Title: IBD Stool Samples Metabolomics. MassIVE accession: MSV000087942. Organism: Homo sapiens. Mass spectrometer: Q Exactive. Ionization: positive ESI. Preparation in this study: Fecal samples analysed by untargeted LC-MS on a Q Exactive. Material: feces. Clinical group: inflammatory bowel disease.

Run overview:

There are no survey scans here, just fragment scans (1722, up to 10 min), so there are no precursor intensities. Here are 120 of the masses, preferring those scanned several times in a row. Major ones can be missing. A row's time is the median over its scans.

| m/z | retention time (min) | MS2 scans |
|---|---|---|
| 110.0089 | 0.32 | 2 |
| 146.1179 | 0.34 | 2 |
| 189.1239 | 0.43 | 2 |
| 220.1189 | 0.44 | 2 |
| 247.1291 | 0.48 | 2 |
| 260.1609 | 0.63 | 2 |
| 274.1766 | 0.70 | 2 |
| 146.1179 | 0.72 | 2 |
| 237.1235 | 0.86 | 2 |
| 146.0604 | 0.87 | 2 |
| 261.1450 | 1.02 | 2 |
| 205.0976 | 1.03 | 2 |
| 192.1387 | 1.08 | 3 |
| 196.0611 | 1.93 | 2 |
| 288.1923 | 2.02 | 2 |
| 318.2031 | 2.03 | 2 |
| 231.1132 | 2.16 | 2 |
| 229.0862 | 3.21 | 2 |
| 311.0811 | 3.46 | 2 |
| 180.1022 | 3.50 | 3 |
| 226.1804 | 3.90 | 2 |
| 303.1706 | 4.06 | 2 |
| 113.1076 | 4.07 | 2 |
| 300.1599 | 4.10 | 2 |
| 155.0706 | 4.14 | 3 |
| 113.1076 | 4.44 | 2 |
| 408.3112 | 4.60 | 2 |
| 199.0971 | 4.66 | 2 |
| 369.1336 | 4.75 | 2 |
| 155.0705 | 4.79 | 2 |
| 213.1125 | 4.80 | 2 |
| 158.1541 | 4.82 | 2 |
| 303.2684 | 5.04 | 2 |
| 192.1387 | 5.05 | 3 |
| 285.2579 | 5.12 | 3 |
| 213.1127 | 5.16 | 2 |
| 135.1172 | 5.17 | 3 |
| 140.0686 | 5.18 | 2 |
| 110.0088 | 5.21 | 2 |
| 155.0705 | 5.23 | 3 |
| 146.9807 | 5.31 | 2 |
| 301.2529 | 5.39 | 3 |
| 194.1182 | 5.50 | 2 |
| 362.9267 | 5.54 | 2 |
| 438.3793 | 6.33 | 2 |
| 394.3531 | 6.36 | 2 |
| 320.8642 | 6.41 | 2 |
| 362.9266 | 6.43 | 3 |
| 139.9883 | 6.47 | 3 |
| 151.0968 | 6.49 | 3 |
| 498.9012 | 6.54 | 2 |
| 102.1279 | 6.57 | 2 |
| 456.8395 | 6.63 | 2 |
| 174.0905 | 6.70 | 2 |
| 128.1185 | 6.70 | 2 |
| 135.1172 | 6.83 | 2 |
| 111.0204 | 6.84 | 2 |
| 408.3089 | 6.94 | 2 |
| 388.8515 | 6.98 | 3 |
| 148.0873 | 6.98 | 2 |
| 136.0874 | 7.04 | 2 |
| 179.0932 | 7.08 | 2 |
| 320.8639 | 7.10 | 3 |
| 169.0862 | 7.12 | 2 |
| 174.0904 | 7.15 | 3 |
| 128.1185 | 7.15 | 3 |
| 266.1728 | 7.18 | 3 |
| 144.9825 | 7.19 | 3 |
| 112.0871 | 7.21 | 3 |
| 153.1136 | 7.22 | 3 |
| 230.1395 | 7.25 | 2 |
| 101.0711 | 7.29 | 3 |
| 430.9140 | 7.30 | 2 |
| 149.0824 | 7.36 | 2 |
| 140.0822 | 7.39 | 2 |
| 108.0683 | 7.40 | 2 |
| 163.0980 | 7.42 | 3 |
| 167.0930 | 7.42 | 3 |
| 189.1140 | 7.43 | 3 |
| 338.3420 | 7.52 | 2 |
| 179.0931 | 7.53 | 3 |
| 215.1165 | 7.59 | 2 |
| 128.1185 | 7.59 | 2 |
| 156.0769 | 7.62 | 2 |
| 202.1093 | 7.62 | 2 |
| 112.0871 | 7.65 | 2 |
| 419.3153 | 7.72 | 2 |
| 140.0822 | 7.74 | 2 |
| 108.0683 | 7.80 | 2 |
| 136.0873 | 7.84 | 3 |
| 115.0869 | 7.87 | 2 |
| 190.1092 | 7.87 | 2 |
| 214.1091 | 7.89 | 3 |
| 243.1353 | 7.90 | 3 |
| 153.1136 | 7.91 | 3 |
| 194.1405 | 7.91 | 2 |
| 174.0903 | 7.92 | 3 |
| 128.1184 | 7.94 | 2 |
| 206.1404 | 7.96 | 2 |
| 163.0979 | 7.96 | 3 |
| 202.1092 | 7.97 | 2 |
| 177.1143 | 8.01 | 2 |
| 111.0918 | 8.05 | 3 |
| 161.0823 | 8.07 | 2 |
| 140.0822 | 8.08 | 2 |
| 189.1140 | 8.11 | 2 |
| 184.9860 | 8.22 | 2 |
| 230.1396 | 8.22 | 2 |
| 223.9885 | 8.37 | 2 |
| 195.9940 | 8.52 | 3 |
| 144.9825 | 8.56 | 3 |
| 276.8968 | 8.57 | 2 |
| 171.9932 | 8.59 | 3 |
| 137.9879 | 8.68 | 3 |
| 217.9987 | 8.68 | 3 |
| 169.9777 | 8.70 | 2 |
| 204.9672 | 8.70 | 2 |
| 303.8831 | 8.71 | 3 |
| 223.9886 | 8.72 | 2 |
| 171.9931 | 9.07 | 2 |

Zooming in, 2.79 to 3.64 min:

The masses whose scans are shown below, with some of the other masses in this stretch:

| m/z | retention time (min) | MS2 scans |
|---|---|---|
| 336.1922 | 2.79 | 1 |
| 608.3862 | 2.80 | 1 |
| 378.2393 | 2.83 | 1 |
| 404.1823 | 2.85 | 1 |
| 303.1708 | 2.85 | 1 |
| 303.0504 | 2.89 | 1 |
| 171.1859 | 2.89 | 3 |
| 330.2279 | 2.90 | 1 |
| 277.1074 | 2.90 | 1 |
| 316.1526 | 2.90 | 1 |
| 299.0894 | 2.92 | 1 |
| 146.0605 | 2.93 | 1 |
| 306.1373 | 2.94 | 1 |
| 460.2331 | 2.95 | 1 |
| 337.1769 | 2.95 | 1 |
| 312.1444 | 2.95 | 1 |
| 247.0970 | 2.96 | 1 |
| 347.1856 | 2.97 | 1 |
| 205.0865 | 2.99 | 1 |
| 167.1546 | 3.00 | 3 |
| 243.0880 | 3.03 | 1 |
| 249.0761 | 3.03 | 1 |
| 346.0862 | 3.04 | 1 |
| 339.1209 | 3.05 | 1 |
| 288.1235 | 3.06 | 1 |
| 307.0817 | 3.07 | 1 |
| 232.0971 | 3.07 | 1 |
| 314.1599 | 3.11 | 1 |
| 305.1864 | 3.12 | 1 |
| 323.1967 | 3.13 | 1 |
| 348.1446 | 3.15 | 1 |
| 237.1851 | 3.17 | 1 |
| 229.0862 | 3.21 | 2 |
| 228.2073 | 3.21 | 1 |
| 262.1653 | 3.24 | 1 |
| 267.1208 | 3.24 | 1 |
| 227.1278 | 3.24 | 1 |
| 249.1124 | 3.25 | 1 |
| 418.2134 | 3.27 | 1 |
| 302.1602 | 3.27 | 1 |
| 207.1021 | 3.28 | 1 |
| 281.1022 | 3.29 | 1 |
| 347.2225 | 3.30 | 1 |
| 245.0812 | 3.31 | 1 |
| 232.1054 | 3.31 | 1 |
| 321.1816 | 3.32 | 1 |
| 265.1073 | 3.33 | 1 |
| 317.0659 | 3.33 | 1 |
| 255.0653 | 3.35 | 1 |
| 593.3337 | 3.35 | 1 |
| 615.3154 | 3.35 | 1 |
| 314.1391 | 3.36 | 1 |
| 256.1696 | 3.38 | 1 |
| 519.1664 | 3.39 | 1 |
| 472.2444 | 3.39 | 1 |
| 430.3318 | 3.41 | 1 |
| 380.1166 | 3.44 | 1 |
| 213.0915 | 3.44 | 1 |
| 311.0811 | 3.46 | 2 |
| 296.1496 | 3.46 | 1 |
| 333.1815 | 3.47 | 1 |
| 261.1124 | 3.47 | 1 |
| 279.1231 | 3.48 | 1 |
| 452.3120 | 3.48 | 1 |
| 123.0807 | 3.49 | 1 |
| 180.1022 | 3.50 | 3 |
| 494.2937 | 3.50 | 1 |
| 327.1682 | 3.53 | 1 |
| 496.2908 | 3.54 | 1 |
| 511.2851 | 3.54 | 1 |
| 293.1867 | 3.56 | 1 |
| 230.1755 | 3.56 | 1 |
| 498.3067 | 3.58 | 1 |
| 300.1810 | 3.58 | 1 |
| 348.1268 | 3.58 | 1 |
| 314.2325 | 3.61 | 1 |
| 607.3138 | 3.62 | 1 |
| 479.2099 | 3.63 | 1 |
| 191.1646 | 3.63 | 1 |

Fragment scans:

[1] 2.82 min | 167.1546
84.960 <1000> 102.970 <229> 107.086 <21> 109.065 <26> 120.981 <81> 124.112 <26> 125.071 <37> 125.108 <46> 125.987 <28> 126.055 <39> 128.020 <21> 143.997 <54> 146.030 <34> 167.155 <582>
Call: Tentative composition C10H19N2+. This spectrum alone may not be enough to confirm it. Some main peaks are unassigned, so the spectrum may be mixed.

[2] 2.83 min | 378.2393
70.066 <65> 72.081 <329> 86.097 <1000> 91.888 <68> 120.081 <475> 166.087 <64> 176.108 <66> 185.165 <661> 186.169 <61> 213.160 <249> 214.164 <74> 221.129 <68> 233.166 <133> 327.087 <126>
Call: C20H32N3O4+; most likely C20H31N3O4 as [M+H]+. No structure assigned. Class: Polypeptides.
Chance of each structure for C20H31N3O4 [M+H]+:
Val-Leu-Phe, CC(C)CC(NC(=O)C(N)C(C)C)C(=O)NC(Cc1ccccc1)C(=O)O 19%
Val-Ile-Phe, CCC(C)C(NC(=O)C(N)C(C)C)C(=O)NC(Cc1ccccc1)C(=O)O 8%
not listed 73%
Fragment ions:
m/z 70.066 C4H8N+
m/z 72.081 C4H10N+
m/z 86.097 C5H12N+
m/z 120.081 C8H10N+
m/z 166.087 C9H12NO2+
m/z 176.108 C11H14NO+
m/z 185.165 C10H21N2O+
m/z 213.160 C11H21N2O2+
m/z 221.129 C12H17N2O2+
m/z 233.166 C14H21N2O+

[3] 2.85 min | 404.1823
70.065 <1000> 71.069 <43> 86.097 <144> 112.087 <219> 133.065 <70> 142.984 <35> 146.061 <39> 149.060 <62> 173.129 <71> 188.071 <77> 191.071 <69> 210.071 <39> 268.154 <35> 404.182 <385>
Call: Tentative composition C20H26N3O6+. This ion alone may not settle the call.
Fragment ions:
m/z 70.065 C4H8N+
m/z 86.097 C5H12N+
m/z 112.087 C5H10N3+
m/z 133.065 C9H9O+
m/z 149.060 C9H9O2+
m/z 173.129 C8H17N2O2+
m/z 188.071 C11H10NO2+
m/z 191.071 C11H11O3+
m/z 404.182 precursor

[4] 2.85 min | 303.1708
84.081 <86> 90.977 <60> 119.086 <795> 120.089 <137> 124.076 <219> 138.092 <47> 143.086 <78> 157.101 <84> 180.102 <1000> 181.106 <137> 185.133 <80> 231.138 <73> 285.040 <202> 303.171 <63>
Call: The ion is C17H23N2O3+. This scan alone may not settle the call.
Fragment ions:
m/z 84.081 C5H10N+
m/z 119.086 C9H11+
m/z 124.076 C7H10NO+
m/z 138.092 C8H12NO+
m/z 143.086 C11H11+
m/z 157.101 C12H13+
m/z 180.102 C10H14NO2+
m/z 185.133 C14H17+
m/z 231.138 C15H19O2+
m/z 303.171 precursor

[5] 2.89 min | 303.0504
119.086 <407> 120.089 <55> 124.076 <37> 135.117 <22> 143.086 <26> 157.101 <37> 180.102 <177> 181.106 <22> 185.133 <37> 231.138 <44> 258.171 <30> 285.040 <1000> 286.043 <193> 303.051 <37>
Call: Tentative composition C15H11O7+.
Fragment ions:
m/z 285.040 C15H9O6+
m/z 303.051 precursor

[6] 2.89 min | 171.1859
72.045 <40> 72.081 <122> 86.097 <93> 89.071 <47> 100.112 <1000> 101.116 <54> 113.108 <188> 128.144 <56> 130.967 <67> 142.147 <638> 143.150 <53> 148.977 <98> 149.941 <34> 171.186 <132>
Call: C10H23N2+; most likely C10H22N2 as [M+H]+. No structure assigned.
Chance of each structure for C10H22N2 [M+H]+:
N,N,N',N'-tetraethylethene-1,2-diamine, CCN(C=CN(CC)CC)CC 17%
not listed 83%
Fragment ions:
m/z 72.081 C4H10N+
m/z 86.097 C5H12N+
m/z 100.112 C6H14N+
m/z 113.108 C6H13N2+
m/z 128.144 C8H18N+
m/z 171.186 precursor

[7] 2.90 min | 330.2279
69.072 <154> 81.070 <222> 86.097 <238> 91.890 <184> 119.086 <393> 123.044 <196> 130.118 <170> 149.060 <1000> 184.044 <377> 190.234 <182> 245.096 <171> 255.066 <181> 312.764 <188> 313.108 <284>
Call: The ion is C17H32NO5+.

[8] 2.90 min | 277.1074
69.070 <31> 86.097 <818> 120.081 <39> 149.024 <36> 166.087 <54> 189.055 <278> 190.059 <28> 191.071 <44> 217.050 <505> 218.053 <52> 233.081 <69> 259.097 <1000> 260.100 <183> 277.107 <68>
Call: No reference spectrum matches. Formula: undetermined. Losses from the precursor: H2O to 259.097. Low-mass fragments fit 166.087 C9H12NO2+, 86.097 C5H12N+. Commonly read as 86.097 (leucine or isoleucine immonium), though other structures fit.

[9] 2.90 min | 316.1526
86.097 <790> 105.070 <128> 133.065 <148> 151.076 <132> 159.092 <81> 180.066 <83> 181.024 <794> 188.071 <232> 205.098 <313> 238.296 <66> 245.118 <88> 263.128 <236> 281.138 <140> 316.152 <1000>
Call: The ion is C16H23NNaO4+. Class: Phenols. This ion alone may not settle the call.
Fragment ions:
m/z 86.097 C5H12N+
m/z 105.070 C8H9+
m/z 133.065 C9H9O+
m/z 151.076 C9H11O2+
m/z 180.066 C9H10NO3+
m/z 188.071 C11H10NO2+
m/z 245.118 C15H17O3+
m/z 263.128 C15H19O4+
m/z 316.152 precursor

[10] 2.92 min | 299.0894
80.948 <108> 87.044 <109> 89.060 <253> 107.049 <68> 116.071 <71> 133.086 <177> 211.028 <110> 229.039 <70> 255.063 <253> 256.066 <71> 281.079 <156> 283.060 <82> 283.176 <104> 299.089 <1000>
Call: C15H16NaO5+; most likely C15H16O5 as [M+Na]+. No structure assigned. This ion alone may not settle the call.
Fragment ions:
m/z 87.044 C4H7O2+
m/z 89.060 C4H9O2+
m/z 107.049 C7H7O+
m/z 255.063 C13H12NaO4+
m/z 281.079 C15H14NaO4+
m/z 299.089 precursor

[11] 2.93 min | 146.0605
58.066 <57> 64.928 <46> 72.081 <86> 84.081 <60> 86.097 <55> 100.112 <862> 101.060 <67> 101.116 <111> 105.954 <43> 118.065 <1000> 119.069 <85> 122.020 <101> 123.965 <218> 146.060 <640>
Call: The ion is C9H8NO+.

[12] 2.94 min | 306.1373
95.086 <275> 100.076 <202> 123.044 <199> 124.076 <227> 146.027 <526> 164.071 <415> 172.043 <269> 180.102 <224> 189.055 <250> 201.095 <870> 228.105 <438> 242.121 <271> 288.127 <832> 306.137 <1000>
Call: C13H24NO5S+; most likely C13H23NO5S as [M+H]+. No structure assigned. Class: Carboxylic acids and derivatives.
Fragment ions:
m/z 95.086 C7H11+
m/z 100.076 C5H10NO+
m/z 123.044 C7H7O2+
m/z 124.076 C7H10NO+
m/z 146.027 C5H8NO2S+
m/z 164.071 C9H10NO2+
m/z 172.043 C7H10NO2S+
m/z 180.102 C10H14NO2+
m/z 201.095 C10H17O2S+
m/z 228.105 C11H18NO2S+
m/z 242.121 C12H20NO2S+
m/z 288.127 C13H22NO4S+
m/z 306.137 precursor

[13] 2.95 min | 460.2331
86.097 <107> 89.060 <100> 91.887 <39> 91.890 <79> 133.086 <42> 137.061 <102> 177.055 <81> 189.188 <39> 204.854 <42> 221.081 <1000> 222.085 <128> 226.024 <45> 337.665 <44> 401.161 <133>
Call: Tentative composition C25H34NO7+.
Chance of each structure for C25H34NO7 [M]+:
COc1cc(CC(CO)Oc2ccc(C=CC(=O)OCC[N+](C)(C)C)cc2OC)ccc1O (in silico) 11%
not listed 89%
Fragment ions:
m/z 86.097 C5H12N+
m/z 137.061 C8H9O2+
m/z 177.055 C10H9O3+
m/z 221.081 C12H13O4+
m/z 401.161 C22H25O7+

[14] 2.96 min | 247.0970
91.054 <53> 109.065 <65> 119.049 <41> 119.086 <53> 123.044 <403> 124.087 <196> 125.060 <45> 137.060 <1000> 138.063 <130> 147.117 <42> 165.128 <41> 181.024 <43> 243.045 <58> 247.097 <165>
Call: C14H15O4+; most likely C14H14O4 as [M+H]+. No structure assigned.
Chance of each structure for C14H14O4 [M+H]+:
5-[2-(3,5-dihydroxyphenyl)ethyl]benzene-1,3-diol, Oc1cc(O)cc(CCc2cc(O)cc(O)c2)c1 14%
4-[2-(3,5-dihydroxyphenyl)ethyl]benzene-1,3-diol, Oc1cc(O)cc(CCc2ccc(O)cc2O)c1 10%
Oc1cc(O)cc(CCc2ccc(O)c(O)c2)c1 8%
not listed 68%
Fragment ions:
m/z 91.054 C7H7+
m/z 109.065 C7H9O+
m/z 119.049 C8H7O+
m/z 119.086 C9H11+
m/z 123.044 C7H7O2+
m/z 125.060 C7H9O2+
m/z 137.060 C8H9O2+
m/z 147.117 C11H15+
m/z 247.097 precursor

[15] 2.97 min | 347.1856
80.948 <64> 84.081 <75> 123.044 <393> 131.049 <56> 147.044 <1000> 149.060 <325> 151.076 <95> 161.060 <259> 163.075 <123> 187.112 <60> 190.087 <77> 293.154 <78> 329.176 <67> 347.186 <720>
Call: The ion is C20H27O5+.
Fragment ions:
m/z 123.044 C7H7O2+
m/z 131.049 C9H7O+
m/z 147.044 C9H7O2+
m/z 149.060 C9H9O2+
m/z 151.076 C9H11O2+
m/z 161.060 C10H9O2+
m/z 163.075 C10H11O2+
m/z 187.112 C13H15O+
m/z 293.154 C20H21O2+
m/z 329.176 C20H25O4+
m/z 347.186 precursor

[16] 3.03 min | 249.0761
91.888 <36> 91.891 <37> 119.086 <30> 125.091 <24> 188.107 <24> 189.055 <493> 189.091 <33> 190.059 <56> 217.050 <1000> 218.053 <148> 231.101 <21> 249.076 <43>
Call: C13H13O5+; most likely C13H12O5 as [M+H]+. No structure assigned.
Fragment ions:
m/z 189.055 C11H9O3+
m/z 217.050 C12H9O4+
m/z 249.076 precursor

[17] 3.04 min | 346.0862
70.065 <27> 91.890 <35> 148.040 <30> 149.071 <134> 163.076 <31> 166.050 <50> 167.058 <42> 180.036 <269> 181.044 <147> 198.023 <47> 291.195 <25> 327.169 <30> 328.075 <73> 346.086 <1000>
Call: C16H16N3O4S+; most likely C16H15N3O4S as [M+H]+. No structure assigned. Class: Benzimidazoles.
Chance of each structure for C16H15N3O4S [M+H]+:
COc1ccc2nc(SCc3[nH]cc(C(=O)O)c(=O)c3C)[nH]c2c1 (in silico) 12%
COc1ccc2nc(SCc3[nH]cc(C)c(=O)c3C(=O)O)[nH]c2c1 (in silico) 5%
not listed 83%
Fragment ions:
m/z 70.065 C4H8N+
m/z 148.040 C8H6NO2+
m/z 149.071 C8H9N2O+
m/z 163.076 C10H11O2+
m/z 166.050 C8H8NO3+
m/z 167.058 C8H9NO3+•
m/z 180.036 C8H8N2OS+•
m/z 181.044 C8H9N2OS+
m/z 198.023 C8H8NO3S+
m/z 328.075 C16H14N3O3S+
m/z 346.086 precursor

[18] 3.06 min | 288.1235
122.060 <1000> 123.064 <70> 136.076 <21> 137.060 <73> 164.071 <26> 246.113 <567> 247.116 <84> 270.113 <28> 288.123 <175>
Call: The ion is C16H18NO4+. Class: Stilbenes.
Fragment ions:
m/z 122.060 C7H8NO+
m/z 137.060 C8H9O2+
m/z 246.113 C14H16NO3+
m/z 288.123 precursor

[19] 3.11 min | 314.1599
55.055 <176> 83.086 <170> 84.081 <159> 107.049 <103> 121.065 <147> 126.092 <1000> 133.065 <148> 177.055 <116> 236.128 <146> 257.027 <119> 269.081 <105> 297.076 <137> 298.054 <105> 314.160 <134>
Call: Tentative composition C15H24NO6+.
Fragment ions:
m/z 55.055 C4H7+
m/z 83.086 C6H11+
m/z 84.081 C5H10N+
m/z 107.049 C7H7O+
m/z 121.065 C8H9O+
m/z 126.092 C7H12NO+
m/z 133.065 C9H9O+
m/z 236.128 C13H18NO3+
m/z 314.160 precursor

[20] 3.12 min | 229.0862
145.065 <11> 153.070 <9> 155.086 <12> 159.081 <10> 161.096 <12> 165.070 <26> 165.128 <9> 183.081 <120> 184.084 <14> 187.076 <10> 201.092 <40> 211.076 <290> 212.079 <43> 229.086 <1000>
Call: C14H13O3+; most likely C14H12O3 as [M+H]+. No structure assigned.
Fragment ions:
m/z 155.086 C12H11+
m/z 165.070 C13H9+
m/z 183.081 C13H11O+
m/z 201.092 C13H13O2+
m/z 211.076 C14H11O2+
m/z 229.086 precursor

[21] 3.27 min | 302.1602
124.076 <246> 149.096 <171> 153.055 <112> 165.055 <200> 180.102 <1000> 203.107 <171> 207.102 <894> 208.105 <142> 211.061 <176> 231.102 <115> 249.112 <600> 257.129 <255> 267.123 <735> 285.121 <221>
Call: The ion is C14H24NO6+.
Fragment ions:
m/z 149.096 C10H13O+
m/z 153.055 C8H9O3+
m/z 165.055 C9H9O3+
m/z 180.102 C10H14NO2+
m/z 203.107 C13H15O2+
m/z 207.102 C12H15O3+
m/z 231.102 C14H15O3+
m/z 249.112 C14H17O4+
m/z 267.123 C14H19O5+

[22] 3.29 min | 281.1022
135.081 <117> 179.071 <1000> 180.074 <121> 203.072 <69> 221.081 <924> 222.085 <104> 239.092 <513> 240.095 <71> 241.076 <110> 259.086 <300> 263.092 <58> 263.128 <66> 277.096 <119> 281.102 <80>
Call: C14H17O6+; most likely C14H16O6 as [M+H]+. No structure assigned.
Fragment ions:
m/z 135.081 C9H11O+
m/z 179.071 C10H11O3+
m/z 203.072 C12H11O3+
m/z 221.081 C12H13O4+
m/z 239.092 C12H15O5+
m/z 263.092 C14H15O5+
m/z 281.102 precursor

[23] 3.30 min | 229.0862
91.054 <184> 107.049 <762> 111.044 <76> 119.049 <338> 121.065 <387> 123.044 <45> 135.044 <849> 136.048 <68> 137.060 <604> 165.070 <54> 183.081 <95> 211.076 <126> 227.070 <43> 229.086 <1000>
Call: C14H13O3+; most likely C14H12O3 as [M+H]+. No structure assigned.
Chance of each structure for C14H12O3 [M+H]+:
Resveratrol, Oc1ccc(C=Cc2cc(O)cc(O)c2)cc1 10%
4-[(E)-2-(4-hydroxyphenyl)ethenyl]benzene-1,2-diol, Oc1ccc(C=Cc2ccc(O)c(O)c2)cc1 9%
4-(2,3-dihydro-1,4-benzodioxin-3-yl)phenol, Oc1ccc(C2COc3ccccc3O2)cc1 5%
not listed 76%
Fragment ions:
m/z 91.054 C7H7+
m/z 107.049 C7H7O+
m/z 111.044 C6H7O2+
m/z 119.049 C8H7O+
m/z 121.065 C8H9O+
m/z 123.044 C7H7O2+
m/z 135.044 C8H7O2+
m/z 137.060 C8H9O2+
m/z 165.070 C13H9+
m/z 183.081 C13H11O+
m/z 211.076 C14H11O2+
m/z 229.086 precursor

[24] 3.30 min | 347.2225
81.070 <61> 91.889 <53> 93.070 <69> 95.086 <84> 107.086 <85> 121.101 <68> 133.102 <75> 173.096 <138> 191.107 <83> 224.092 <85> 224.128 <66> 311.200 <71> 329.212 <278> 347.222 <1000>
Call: C21H31O4+; most likely C21H30O4 as [M+H]+. No structure assigned.
Chance of each structure for C21H30O4 [M+H]+:
CC(=O)C1CCC2C3=CC(=O)C4CC(O)C(O)CC4(C)C3CCC12C 45%
CC(=O)C1CCC2C3=CC(=O)C4CC(O)CCC4(C)C3C(O)CC12C 8%
not listed 47%
Fragment ions:
m/z 81.070 C6H9+
m/z 93.070 C7H9+
m/z 95.086 C7H11+
m/z 107.086 C8H11+
m/z 121.101 C9H13+
m/z 133.102 C10H13+
m/z 173.096 C12H13O+
m/z 191.107 C12H15O2+
m/z 311.200 C21H27O2+
m/z 329.212 C21H29O3+
m/z 347.222 precursor

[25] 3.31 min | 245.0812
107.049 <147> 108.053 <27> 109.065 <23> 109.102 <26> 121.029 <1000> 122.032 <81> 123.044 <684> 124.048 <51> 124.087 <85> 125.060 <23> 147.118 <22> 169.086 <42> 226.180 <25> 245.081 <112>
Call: The ion is C14H13O4+. Class: Stilbenes.
Fragment ions:
m/z 107.049 C7H7O+
m/z 121.029 C7H5O2+
m/z 123.044 C7H7O2+
m/z 245.081 precursor

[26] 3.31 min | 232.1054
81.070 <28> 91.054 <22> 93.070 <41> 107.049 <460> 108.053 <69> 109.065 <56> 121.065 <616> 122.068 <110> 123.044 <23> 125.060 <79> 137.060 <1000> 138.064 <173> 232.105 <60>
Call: Dihydroresveratrol, Oc1ccc(CCc2cc(O)cc(O)c2)cc1; C14H14O3, [M+H]+. No standard was run. Class: Stilbenes. The selected precursor is its M+1 isotope peak.

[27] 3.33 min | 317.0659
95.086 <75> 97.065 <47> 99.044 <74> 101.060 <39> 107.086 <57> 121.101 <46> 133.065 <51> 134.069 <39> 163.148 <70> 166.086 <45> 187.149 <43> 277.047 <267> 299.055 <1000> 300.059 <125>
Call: The ion is C16H13O7+.
Fragment ions:
m/z 99.044 C5H7O2+
m/z 133.065 C9H9O+
m/z 299.055 C16H11O6+

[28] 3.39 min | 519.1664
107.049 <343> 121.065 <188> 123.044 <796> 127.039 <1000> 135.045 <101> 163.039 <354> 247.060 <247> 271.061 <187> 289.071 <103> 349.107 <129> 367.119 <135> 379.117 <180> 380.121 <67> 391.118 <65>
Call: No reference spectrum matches. Tentative formulas, best first: C30H23N4O5+, score 0.09. Low-mass fragments fit 127.039 C6H7O3+, 123.044 C7H7O2+, 121.065 C8H9O+, 107.049 C7H7O+.

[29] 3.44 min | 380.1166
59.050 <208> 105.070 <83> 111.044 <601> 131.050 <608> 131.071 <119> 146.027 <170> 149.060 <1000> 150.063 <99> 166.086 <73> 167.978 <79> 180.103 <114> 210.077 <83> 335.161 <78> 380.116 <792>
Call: Tentative composition C18H22NO6S+.
Fragment ions:
m/z 59.050 C3H7O+
m/z 105.070 C8H9+
m/z 111.044 C6H7O2+
m/z 131.050 C9H7O+
m/z 131.071 C6H11O3+
m/z 146.027 C5H8NO2S+
m/z 149.060 C9H9O2+
m/z 166.086 C9H12NO2+
m/z 180.103 C10H14NO2+
m/z 210.077 C10H12NO4+
m/z 380.116 precursor

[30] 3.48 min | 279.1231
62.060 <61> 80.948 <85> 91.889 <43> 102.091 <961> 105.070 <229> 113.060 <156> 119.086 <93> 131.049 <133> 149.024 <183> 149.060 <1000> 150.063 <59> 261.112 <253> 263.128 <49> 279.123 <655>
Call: C15H19O5+; most likely C15H18O5 as [M+H]+. No structure assigned.
Chance of each structure for C15H18O5 [M+H]+:
CC(CC(=O)CC(C)c1ccc(C(=O)O)cc1)C(=O)O (in silico) 15%
not listed 85%
Fragment ions:
m/z 105.070 C8H9+
m/z 113.060 C6H9O2+
m/z 119.086 C9H11+
m/z 131.049 C9H7O+
m/z 149.024 C8H5O3+
m/z 149.060 C9H9O2+
m/z 261.112 C15H17O4+
m/z 279.123 precursor

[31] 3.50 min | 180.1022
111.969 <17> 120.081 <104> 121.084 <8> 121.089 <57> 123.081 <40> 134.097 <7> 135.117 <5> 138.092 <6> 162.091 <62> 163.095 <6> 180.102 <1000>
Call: C10H14NO2+; most likely C10H13NO2 as [M+H]+. No structure assigned.
Fragment ions:
m/z 120.081 C8H10N+
m/z 121.089 C8H11N+•
m/z 123.081 C8H11O+
m/z 134.097 C9H12N+
m/z 138.092 C8H12NO+
m/z 162.091 C10H12NO+
m/z 180.102 precursor

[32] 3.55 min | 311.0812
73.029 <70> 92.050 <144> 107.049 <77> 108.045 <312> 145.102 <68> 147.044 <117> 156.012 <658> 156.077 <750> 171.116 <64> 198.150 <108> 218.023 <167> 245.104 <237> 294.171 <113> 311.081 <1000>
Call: [M+H]+ of C12H14N4O4S. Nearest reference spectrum Sulfadimethoxine, COc1cc(NS(=O)(=O)c2ccc(N)cc2)nc(OC)n1; the fit is partial, so an isomer is as likely. The isomer Sulfadoxine (COc1ncnc(NS(=O)(=O)c2ccc(N)cc2)c1OC) fits about as well. (Benzene and substituted derivatives).
Fragment ions:
m/z 92.050 C6H6N+
m/z 108.045 C6H6NO+
m/z 156.012 C6H6NO2S+
m/z 156.077 C6H10N3O2+
m/z 218.023 C6H8N3O4S+
m/z 245.104 C12H13N4O2+
m/z 311.081 precursor

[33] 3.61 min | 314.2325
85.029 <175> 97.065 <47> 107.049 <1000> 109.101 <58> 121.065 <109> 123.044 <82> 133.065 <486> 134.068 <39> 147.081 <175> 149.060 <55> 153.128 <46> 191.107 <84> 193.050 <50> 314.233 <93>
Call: The ion is C17H32NO4+. This scan alone may not settle the call.
Fragment ions:
m/z 85.029 C4H5O2+
m/z 97.065 C6H9O+
m/z 107.049 C7H7O+
m/z 109.101 C8H13+
m/z 121.065 C8H9O+
m/z 123.044 C7H7O2+
m/z 133.065 C9H9O+
m/z 147.081 C10H11O+
m/z 149.060 C9H9O2+
m/z 153.128 C10H17O+
m/z 314.233 precursor

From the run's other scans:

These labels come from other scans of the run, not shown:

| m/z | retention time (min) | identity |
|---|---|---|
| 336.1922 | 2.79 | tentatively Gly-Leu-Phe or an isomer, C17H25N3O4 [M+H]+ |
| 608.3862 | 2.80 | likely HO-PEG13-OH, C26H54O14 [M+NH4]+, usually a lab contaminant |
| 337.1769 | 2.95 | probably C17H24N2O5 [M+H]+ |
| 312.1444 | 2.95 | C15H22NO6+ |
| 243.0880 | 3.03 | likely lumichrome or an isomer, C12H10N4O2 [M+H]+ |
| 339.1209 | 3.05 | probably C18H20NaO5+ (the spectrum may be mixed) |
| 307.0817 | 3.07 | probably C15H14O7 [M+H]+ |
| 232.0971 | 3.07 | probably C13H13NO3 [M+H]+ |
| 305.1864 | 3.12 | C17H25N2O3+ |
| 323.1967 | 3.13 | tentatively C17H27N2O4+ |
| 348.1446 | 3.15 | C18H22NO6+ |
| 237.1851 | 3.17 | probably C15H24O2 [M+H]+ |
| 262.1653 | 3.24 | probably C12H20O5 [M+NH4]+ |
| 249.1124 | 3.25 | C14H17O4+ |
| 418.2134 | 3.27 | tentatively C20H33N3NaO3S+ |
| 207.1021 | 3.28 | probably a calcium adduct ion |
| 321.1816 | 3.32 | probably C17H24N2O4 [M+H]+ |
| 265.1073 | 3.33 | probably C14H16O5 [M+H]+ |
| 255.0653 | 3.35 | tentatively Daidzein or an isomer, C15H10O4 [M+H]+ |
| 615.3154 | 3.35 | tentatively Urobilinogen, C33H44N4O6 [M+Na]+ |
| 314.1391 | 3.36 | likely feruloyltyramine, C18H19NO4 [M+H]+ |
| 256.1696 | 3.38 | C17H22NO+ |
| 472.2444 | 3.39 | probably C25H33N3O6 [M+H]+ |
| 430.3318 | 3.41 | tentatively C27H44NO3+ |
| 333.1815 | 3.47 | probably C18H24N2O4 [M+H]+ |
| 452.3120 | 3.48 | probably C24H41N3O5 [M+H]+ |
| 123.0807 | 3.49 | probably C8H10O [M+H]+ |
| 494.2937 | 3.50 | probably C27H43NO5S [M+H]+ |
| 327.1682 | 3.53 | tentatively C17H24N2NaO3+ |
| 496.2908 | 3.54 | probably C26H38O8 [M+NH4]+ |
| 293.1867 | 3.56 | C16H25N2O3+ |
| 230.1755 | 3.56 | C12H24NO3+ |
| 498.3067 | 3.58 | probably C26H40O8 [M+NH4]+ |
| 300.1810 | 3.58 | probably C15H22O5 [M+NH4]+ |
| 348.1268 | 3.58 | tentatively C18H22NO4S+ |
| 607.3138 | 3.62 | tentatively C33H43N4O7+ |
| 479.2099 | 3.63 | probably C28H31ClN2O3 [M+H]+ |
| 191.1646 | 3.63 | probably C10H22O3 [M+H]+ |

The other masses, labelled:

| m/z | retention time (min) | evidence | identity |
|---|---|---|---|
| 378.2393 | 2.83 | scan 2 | probably C20H31N3O4 [M+H]+ |
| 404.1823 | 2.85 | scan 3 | tentatively C20H26N3O6+ |
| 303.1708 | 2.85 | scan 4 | probably C17H23N2O3+ |
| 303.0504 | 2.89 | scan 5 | tentatively C15H11O7+ |
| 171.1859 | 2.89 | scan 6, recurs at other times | probably C10H22N2 [M+H]+ (perhaps background, or a peak's tail) |
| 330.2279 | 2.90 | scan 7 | probably C17H32NO5+ |
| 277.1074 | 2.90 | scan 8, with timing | probably [M+H]+ of the molecule that gives 299.0894 (C15H16O5) |
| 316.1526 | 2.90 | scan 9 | probably C16H23NNaO4+ |
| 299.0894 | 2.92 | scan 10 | probably C15H16O5 [M+Na]+ |
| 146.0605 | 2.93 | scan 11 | probably C9H8NO+ |
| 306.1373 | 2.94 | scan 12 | probably C13H23NO5S [M+H]+ |
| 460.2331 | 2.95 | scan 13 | tentatively C25H34NO7+ |
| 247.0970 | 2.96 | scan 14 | probably C14H14O4 [M+H]+ |
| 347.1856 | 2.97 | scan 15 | C20H27O5+ |
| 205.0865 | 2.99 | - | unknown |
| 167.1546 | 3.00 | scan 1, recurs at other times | tentatively C10H19N2+ (the spectrum may be mixed) (perhaps background, or a peak's tail) |
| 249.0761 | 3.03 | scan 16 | probably C13H12O5 [M+H]+ |
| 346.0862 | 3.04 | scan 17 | probably C16H15N3O4S [M+H]+ |
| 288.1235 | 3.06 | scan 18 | C16H18NO4+ |
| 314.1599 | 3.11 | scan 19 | tentatively C15H24NO6+ |
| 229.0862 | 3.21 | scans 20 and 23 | probably C14H12O3 [M+H]+ |
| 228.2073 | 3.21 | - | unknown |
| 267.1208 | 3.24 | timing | probably [M+Na]+ of the molecule that gives 262.1653 (C12H20O5) |
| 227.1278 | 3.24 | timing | probably [M+H-H2O]+ of the molecule that gives 262.1653 (C12H20O5) |
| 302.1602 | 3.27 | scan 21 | C14H24NO6+ |
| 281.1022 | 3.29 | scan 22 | probably C14H16O6 [M+H]+ |
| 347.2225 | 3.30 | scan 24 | probably C21H30O4 [M+H]+ |
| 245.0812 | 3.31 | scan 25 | C14H13O4+ |
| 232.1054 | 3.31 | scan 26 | perhaps an isotope peak of C14H15O3+ |
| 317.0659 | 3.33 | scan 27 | C16H13O7+ |
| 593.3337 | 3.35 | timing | probably [M+H]+ of the molecule that gives 615.3154 (tentatively Urobilinogen) |
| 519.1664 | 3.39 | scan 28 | unknown |
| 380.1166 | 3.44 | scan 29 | tentatively C18H22NO6S+ |
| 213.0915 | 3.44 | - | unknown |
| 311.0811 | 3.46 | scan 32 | tentatively Sulfadimethoxine or an isomer, C12H14N4O4S [M+H]+, often an added standard |
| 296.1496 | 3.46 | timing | probably [M+NH4]+ of the molecule that gives 279.1231 (C15H18O5) |
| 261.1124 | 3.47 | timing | probably [M+H-H2O]+ of the molecule that gives 279.1231 (C15H18O5) |
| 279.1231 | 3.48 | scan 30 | probably C15H18O5 [M+H]+ |
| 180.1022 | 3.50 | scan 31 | probably C10H13NO2 [M+H]+ |
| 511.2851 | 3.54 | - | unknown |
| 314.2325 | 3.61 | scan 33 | probably C17H32NO4+ |

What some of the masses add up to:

- At 2.92 min, 2 masses probably come from one molecule, C15H16O5: 299.0894 [M+Na]+ and 277.1074 [M+H]+.
- At 3.24 min, 3 masses probably come from one molecule, C12H20O5: 262.1653 [M+NH4]+, 267.1208 [M+Na]+ and 227.1278 [M+H-H2O]+.
- At 3.35 min, 2 masses probably come from one molecule, tentatively Urobilinogen (C33H44N4O6): 615.3154 [M+Na]+ and 593.3337 [M+H]+.
- At 3.48 min, 3 masses probably come from one molecule, C15H18O5: 279.1231 [M+H]+, 296.1496 [M+NH4]+ and 261.1124 [M+H-H2O]+.